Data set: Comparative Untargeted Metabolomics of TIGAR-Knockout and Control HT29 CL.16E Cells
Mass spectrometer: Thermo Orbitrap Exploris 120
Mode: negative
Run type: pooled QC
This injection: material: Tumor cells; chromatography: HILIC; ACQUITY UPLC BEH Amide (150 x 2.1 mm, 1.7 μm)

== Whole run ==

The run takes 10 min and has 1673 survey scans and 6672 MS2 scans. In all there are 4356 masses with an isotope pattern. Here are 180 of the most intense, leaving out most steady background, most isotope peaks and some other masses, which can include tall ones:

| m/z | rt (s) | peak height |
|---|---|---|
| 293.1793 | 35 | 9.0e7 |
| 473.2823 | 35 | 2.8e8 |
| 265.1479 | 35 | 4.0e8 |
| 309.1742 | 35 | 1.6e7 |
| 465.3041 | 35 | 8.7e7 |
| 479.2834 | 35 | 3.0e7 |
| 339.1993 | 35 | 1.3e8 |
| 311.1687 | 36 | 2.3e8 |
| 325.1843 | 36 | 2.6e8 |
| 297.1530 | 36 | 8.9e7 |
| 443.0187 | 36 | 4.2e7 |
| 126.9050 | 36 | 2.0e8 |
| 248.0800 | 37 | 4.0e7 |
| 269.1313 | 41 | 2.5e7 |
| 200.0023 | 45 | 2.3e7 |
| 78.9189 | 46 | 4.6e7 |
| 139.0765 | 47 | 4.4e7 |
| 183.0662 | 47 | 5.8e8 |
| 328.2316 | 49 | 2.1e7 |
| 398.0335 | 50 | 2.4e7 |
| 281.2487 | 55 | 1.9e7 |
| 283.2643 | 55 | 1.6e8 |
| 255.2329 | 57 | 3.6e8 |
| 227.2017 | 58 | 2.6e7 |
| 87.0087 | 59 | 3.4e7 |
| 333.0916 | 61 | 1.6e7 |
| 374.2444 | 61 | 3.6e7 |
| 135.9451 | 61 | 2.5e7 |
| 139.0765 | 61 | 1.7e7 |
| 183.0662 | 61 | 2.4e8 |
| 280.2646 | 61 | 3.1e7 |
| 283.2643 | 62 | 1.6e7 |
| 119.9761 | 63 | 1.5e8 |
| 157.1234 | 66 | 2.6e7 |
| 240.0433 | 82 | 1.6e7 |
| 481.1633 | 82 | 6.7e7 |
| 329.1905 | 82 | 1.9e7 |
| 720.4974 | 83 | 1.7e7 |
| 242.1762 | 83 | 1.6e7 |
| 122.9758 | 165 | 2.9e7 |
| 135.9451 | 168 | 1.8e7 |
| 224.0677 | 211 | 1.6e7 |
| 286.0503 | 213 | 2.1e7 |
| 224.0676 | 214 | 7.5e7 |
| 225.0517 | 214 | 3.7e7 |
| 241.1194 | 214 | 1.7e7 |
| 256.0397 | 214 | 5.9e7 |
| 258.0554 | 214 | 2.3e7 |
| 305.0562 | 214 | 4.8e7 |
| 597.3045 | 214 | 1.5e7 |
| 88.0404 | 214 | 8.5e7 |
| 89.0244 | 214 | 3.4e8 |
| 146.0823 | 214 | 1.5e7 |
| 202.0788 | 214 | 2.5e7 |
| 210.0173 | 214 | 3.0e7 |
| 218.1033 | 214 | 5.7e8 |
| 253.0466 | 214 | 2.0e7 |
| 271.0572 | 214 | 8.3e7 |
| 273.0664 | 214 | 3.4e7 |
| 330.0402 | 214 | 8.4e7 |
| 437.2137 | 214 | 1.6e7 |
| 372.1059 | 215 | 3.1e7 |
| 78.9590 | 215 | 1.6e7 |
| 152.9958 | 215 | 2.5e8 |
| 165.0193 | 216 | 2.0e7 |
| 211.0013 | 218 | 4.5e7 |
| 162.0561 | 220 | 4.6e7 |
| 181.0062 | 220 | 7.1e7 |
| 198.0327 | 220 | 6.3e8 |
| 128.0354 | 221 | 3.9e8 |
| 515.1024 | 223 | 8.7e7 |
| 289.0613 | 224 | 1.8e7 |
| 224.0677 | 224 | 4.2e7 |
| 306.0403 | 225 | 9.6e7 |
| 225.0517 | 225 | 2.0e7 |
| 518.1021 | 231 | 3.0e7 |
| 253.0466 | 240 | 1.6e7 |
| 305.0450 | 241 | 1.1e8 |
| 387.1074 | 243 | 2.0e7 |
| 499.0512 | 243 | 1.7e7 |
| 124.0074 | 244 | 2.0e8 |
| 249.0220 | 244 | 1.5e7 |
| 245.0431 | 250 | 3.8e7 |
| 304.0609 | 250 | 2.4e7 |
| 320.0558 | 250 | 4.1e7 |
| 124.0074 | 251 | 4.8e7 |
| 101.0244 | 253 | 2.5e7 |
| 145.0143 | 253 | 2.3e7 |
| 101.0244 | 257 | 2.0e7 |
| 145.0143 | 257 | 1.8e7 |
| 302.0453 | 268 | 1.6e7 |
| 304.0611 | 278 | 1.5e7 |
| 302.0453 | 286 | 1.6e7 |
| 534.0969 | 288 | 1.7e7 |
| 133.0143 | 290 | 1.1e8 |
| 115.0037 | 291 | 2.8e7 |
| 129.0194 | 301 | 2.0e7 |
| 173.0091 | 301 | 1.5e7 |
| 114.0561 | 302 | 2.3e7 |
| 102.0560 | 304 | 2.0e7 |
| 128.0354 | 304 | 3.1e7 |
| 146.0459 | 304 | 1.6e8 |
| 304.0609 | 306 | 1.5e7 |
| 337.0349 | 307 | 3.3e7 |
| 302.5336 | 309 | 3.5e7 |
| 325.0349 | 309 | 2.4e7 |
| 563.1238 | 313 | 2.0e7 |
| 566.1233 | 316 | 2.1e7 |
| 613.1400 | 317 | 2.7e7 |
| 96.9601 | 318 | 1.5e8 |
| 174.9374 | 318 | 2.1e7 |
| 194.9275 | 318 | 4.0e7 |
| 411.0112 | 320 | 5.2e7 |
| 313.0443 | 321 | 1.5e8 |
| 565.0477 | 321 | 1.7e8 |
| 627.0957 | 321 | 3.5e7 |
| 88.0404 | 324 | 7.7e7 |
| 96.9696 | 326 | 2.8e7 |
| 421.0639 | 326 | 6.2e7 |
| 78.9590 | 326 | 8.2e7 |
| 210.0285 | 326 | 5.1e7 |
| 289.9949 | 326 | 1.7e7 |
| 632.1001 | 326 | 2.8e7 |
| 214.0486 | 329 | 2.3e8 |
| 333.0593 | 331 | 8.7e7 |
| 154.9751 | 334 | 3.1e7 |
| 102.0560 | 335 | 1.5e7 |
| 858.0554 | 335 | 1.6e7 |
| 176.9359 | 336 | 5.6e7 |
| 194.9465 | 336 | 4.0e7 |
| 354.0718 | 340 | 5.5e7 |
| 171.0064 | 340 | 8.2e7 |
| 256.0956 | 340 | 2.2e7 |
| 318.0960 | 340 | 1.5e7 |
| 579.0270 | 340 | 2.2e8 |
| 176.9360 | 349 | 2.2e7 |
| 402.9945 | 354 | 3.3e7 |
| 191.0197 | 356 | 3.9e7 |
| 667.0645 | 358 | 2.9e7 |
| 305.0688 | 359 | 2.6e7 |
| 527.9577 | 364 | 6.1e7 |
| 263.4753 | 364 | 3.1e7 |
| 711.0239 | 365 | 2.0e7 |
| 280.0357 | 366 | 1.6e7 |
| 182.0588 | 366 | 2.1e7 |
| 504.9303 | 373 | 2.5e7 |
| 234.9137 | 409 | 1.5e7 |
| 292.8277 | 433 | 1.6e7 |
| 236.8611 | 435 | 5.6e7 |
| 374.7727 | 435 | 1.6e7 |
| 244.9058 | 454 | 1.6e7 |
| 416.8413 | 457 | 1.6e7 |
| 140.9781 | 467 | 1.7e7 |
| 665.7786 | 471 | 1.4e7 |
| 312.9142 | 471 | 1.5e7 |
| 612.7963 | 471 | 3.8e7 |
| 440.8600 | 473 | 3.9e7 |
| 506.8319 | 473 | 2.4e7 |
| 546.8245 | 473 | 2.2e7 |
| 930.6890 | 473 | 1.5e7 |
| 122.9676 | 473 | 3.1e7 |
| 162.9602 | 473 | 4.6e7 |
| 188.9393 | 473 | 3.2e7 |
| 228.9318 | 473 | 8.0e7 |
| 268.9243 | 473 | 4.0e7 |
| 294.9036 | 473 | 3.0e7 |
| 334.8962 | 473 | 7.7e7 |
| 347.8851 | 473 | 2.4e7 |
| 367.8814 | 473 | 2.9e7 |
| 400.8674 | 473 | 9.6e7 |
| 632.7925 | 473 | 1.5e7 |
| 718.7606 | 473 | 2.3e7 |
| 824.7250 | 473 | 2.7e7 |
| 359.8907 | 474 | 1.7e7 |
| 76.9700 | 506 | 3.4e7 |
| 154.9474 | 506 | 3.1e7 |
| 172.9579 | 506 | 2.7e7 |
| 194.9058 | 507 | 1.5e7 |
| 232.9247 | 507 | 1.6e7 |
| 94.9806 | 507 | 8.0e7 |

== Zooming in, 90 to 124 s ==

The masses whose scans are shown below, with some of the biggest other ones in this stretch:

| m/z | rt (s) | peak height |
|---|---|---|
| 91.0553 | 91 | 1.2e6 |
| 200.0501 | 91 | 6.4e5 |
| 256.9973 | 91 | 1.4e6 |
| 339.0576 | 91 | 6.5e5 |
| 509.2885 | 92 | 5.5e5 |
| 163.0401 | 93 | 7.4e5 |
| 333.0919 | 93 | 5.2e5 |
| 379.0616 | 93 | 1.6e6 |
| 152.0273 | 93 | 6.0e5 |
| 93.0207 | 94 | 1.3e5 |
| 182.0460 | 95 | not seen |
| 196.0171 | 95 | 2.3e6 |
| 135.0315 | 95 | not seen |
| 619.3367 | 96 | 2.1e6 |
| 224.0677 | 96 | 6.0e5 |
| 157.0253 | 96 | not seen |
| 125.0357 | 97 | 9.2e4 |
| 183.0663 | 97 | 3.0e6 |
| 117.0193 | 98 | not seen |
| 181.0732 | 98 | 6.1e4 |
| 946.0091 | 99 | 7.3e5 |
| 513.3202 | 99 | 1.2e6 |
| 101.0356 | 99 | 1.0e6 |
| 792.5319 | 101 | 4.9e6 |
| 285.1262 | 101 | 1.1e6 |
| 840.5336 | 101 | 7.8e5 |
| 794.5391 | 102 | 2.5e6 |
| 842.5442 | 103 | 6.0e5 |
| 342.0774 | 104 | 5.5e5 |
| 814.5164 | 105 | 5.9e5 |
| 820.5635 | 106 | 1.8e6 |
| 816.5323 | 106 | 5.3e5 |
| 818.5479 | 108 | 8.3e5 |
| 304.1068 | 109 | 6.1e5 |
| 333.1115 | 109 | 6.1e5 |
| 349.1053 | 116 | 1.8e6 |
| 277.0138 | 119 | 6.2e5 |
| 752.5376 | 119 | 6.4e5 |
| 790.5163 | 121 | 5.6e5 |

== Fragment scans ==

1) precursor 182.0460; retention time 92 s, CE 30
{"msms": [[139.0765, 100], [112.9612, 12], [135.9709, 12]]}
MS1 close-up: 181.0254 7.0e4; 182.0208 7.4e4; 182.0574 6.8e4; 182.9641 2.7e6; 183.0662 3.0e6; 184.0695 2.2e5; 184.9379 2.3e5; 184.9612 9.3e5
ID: Best ion formula, uncertain: C8H8NO4-. Some main peaks are unassigned, so the spectrum may be mixed.

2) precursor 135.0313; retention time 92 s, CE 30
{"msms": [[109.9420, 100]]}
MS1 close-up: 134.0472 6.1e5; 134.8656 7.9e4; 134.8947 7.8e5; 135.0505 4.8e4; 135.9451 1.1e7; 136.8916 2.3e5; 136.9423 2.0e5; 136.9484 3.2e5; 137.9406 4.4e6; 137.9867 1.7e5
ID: Best ion formula, uncertain: C5H3N4O-. Some main peaks are unassigned, so the spectrum may be mixed.

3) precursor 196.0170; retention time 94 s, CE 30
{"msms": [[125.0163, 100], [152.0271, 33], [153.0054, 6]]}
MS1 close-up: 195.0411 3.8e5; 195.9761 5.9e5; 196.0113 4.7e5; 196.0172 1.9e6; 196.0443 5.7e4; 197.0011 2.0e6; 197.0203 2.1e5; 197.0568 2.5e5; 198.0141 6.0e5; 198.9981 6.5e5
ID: Ion C9H7ClNO2-, likely [M-H]- of C9H8ClNO2; structure open.
Assigned peaks: 125.0163 C7H6Cl- (loss of C2HNO2) | 152.0271 C8H7ClN- (loss of CO2)
Structure candidates for C9H8ClNO2 [M-H]-, most likely first: 0.11 3-(4-chlorophenyl)-2-iminopropanoic acid, N=C(Cc1ccc(Cl)cc1)C(=O)O | 0.10 O=C(O)C=NCc1ccc(Cl)cc1 (in silico) | 0.79 something else

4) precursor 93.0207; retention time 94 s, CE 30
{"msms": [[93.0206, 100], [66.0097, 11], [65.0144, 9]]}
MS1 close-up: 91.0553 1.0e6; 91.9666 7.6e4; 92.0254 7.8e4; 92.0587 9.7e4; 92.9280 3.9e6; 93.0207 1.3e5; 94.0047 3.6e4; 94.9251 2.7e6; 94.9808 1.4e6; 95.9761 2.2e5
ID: Ion C3HN4-, likely [M-H]- of C3H2N4; structure open.
Structure candidates for C3H2N4 [M-H]-, most likely first: 0.24 2H-triazole-4-carbonitrile, N#Cc1cn[nH]n1 | 0.10 hydrazonomalononitrile, N#CC(C#N)=NN | 0.09 1H-1,2,4-triazole-5-carbonitrile, N#Cc1ncn[nH]1 | 0.57 something else

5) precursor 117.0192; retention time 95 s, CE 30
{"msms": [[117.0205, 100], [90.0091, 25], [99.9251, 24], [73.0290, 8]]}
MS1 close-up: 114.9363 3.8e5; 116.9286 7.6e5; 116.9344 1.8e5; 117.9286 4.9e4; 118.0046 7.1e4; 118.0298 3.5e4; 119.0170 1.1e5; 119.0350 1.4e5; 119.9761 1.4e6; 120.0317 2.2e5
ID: Composition C4H5O4-; not identified further.

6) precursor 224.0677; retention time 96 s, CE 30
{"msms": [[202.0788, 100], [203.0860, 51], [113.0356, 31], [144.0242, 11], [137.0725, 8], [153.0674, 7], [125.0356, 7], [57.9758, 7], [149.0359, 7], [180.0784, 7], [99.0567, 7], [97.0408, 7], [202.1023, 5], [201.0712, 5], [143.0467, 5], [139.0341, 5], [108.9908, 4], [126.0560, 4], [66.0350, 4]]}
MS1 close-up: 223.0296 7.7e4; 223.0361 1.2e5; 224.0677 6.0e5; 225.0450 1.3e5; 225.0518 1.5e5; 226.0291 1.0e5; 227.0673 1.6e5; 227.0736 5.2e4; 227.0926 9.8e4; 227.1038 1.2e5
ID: Best ion formula, uncertain: C9H10N3O4-. Some main peaks are unassigned, so the spectrum may be mixed.

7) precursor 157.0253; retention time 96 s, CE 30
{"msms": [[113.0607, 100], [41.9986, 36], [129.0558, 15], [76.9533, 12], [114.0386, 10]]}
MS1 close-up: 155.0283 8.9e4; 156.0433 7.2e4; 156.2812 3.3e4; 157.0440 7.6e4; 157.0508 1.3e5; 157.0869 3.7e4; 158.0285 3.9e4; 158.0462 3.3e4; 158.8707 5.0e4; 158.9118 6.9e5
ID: Best ion formula, uncertain: C5H5N2O4-. Some main peaks are unassigned, so the spectrum may be mixed.

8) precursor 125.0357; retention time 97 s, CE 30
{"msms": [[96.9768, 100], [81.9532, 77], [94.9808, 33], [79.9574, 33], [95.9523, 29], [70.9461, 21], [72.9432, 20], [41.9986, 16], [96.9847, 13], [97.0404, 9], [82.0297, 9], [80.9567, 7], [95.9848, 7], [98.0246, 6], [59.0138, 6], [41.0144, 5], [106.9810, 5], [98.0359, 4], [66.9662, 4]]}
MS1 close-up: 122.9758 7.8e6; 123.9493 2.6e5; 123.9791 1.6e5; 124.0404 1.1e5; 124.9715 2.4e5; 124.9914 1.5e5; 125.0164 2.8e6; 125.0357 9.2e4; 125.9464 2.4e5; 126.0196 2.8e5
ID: Best ion formula, uncertain: C5H5N2O2-. The spectrum may be mixed.

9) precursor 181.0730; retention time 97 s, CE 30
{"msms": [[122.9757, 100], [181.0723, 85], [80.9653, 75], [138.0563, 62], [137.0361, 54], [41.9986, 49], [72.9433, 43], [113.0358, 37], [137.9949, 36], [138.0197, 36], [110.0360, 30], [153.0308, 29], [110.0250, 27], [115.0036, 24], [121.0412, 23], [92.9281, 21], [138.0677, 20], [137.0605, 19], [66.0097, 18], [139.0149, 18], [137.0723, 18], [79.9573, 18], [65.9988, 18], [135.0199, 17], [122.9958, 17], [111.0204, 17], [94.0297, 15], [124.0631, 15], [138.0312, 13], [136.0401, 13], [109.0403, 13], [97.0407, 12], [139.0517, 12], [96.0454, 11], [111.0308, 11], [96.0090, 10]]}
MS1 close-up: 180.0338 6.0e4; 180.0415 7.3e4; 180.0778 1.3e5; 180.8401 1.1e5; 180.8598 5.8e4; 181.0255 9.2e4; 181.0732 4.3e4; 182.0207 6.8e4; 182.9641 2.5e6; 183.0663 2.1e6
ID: Small ions: 139.0517 C6H7N2O2-, 138.0677 C6H8N3O-, 138.0563 C7H8NO2-, 138.0312 C5H4N3O2-, 137.0723 C7H9N2O-, 136.0401 C7H6NO2-, 113.0358 C4H5N2O2-, 111.0204 C4H3N2O2-, 110.0360 C4H4N3O-, 110.0250 C5H4NO2-, 109.0403 C5H5N2O-, 97.0407 C4H5N2O-, 96.0454 C5H6NO-, 96.0090 C4H2NO2-, 94.0297 C5H4NO-. Formula: undetermined. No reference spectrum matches. The spectrum may be mixed.

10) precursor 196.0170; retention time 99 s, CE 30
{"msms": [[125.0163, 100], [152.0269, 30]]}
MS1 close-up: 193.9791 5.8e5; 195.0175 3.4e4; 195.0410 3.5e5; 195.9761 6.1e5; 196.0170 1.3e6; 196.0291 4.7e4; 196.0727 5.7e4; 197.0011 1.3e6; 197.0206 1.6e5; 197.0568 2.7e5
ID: Ion C9H7ClNO2-, likely [M-H]- of C9H8ClNO2; structure open.
Assigned peaks: 125.0163 C7H6Cl- (loss of C2HNO2) | 152.0269 C8H7ClN- (loss of CO2)
Structure candidates for C9H8ClNO2 [M-H]-, most likely first: 0.11 3-(4-chlorophenyl)-2-iminopropanoic acid, N=C(Cc1ccc(Cl)cc1)C(=O)O | 0.10 O=C(O)C=NCc1ccc(Cl)cc1 (in silico) | 0.79 something else

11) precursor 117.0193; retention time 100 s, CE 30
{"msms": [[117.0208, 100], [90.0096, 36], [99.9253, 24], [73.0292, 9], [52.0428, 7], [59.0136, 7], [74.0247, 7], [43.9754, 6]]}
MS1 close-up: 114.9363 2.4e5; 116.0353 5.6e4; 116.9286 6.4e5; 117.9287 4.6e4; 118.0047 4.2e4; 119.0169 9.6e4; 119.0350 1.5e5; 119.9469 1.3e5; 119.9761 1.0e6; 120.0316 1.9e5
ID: Composition C4H5O4-; not identified further.

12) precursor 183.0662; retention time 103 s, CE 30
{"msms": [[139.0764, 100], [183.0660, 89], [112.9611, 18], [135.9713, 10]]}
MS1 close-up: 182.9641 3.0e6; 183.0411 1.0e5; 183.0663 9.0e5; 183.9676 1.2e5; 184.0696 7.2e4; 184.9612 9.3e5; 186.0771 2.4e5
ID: Ion C9H11O4-, likely [M-H]- of C9H12O4; structure open.
Assigned peaks: 139.0764 C8H11O2- (loss of CO2) | 183.0660 C9H11O4- precursor

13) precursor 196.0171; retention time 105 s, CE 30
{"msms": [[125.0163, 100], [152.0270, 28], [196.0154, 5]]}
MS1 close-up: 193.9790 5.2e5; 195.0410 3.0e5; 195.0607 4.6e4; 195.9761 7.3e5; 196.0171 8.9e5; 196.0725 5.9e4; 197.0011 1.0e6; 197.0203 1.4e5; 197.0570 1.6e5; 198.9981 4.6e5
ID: Ion C9H7ClNO2-, likely [M-H]- of C9H8ClNO2; structure open.
Assigned peaks: 125.0163 C7H6Cl- (loss of C2HNO2) | 152.0270 C8H7ClN- (loss of CO2) | 196.0154 C9H7ClNO2- precursor
Structure candidates for C9H8ClNO2 [M-H]-, most likely first: 0.11 3-(4-chlorophenyl)-2-iminopropanoic acid, N=C(Cc1ccc(Cl)cc1)C(=O)O | 0.10 O=C(O)C=NCc1ccc(Cl)cc1 (in silico) | 0.79 something else

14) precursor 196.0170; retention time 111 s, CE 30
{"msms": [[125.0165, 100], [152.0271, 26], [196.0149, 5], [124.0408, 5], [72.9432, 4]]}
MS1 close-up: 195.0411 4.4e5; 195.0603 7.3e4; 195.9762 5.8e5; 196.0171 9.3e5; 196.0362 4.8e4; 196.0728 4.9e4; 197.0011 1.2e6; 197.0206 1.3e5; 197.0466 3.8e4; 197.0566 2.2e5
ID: Ion C9H7ClNO2-, likely [M-H]- of C9H8ClNO2; structure open.
Assigned peaks: 124.0408 C6H6NO2- (loss of C3HCl) | 125.0165 C7H6Cl- (loss of C2HNO2) | 152.0271 C8H7ClN- (loss of CO2) | 196.0149 C9H7ClNO2- precursor
Structure candidates for C9H8ClNO2 [M-H]-, most likely first: 0.11 3-(4-chlorophenyl)-2-iminopropanoic acid, N=C(Cc1ccc(Cl)cc1)C(=O)O | 0.10 O=C(O)C=NCc1ccc(Cl)cc1 (in silico) | 0.79 something else

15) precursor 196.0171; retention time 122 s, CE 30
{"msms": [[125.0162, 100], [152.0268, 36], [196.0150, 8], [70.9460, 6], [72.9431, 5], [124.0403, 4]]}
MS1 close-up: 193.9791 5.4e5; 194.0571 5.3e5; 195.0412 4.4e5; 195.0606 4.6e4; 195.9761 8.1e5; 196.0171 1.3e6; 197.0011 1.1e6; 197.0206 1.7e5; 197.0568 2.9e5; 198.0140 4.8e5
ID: Ion C9H7ClNO2-, likely [M-H]- of C9H8ClNO2; structure open.
Assigned peaks: 124.0403 C6H6NO2- (loss of C3HCl) | 125.0162 C7H6Cl- (loss of C2HNO2) | 152.0268 C8H7ClN- (loss of CO2) | 196.0150 C9H7ClNO2- precursor
Structure candidates for C9H8ClNO2 [M-H]-, most likely first: 0.11 3-(4-chlorophenyl)-2-iminopropanoic acid, N=C(Cc1ccc(Cl)cc1)C(=O)O | 0.10 O=C(O)C=NCc1ccc(Cl)cc1 (in silico) | 0.79 something else

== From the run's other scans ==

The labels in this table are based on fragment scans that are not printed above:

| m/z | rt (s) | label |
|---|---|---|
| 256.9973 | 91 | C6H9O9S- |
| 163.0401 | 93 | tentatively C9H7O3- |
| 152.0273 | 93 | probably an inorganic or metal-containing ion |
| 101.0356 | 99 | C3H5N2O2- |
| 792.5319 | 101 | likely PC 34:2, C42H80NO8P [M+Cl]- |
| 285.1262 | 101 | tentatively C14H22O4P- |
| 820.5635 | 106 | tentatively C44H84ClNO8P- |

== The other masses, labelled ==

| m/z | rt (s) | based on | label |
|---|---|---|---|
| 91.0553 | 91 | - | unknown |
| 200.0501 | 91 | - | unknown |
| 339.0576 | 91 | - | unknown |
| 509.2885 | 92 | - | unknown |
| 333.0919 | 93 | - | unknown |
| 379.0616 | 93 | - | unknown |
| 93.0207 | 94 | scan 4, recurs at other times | probably C3H2N4 [M-H]- (perhaps background, or a peak's tail) |
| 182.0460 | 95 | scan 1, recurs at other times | tentatively C8H8NO4- (the spectrum may be mixed) (not in the survey scan, so doubtful) (perhaps background, or a peak's tail) |
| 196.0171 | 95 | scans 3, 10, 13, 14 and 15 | probably C9H8ClNO2 [M-H]- |
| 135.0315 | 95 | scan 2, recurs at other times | tentatively C5H3N4O- (the spectrum may be mixed) (not in the survey scan, so doubtful) (perhaps background, or a peak's tail) |
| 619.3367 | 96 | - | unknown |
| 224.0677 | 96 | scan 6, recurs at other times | tentatively C9H10N3O4- (the spectrum may be mixed) (perhaps background, or a peak's tail) |
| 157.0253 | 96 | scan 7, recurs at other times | tentatively C5H5N2O4- (the spectrum may be mixed) (not in the survey scan, so doubtful) (perhaps background, or a peak's tail) |
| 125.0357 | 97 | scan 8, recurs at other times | tentatively C5H5N2O2- (the spectrum may be mixed) (perhaps background, or a peak's tail) |
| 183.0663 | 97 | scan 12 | probably C9H12O4 [M-H]- |
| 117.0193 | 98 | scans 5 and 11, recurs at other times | probably C4H5O4- (not in the survey scan, so doubtful) (perhaps background, or a peak's tail) |
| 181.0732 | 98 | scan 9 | unknown |
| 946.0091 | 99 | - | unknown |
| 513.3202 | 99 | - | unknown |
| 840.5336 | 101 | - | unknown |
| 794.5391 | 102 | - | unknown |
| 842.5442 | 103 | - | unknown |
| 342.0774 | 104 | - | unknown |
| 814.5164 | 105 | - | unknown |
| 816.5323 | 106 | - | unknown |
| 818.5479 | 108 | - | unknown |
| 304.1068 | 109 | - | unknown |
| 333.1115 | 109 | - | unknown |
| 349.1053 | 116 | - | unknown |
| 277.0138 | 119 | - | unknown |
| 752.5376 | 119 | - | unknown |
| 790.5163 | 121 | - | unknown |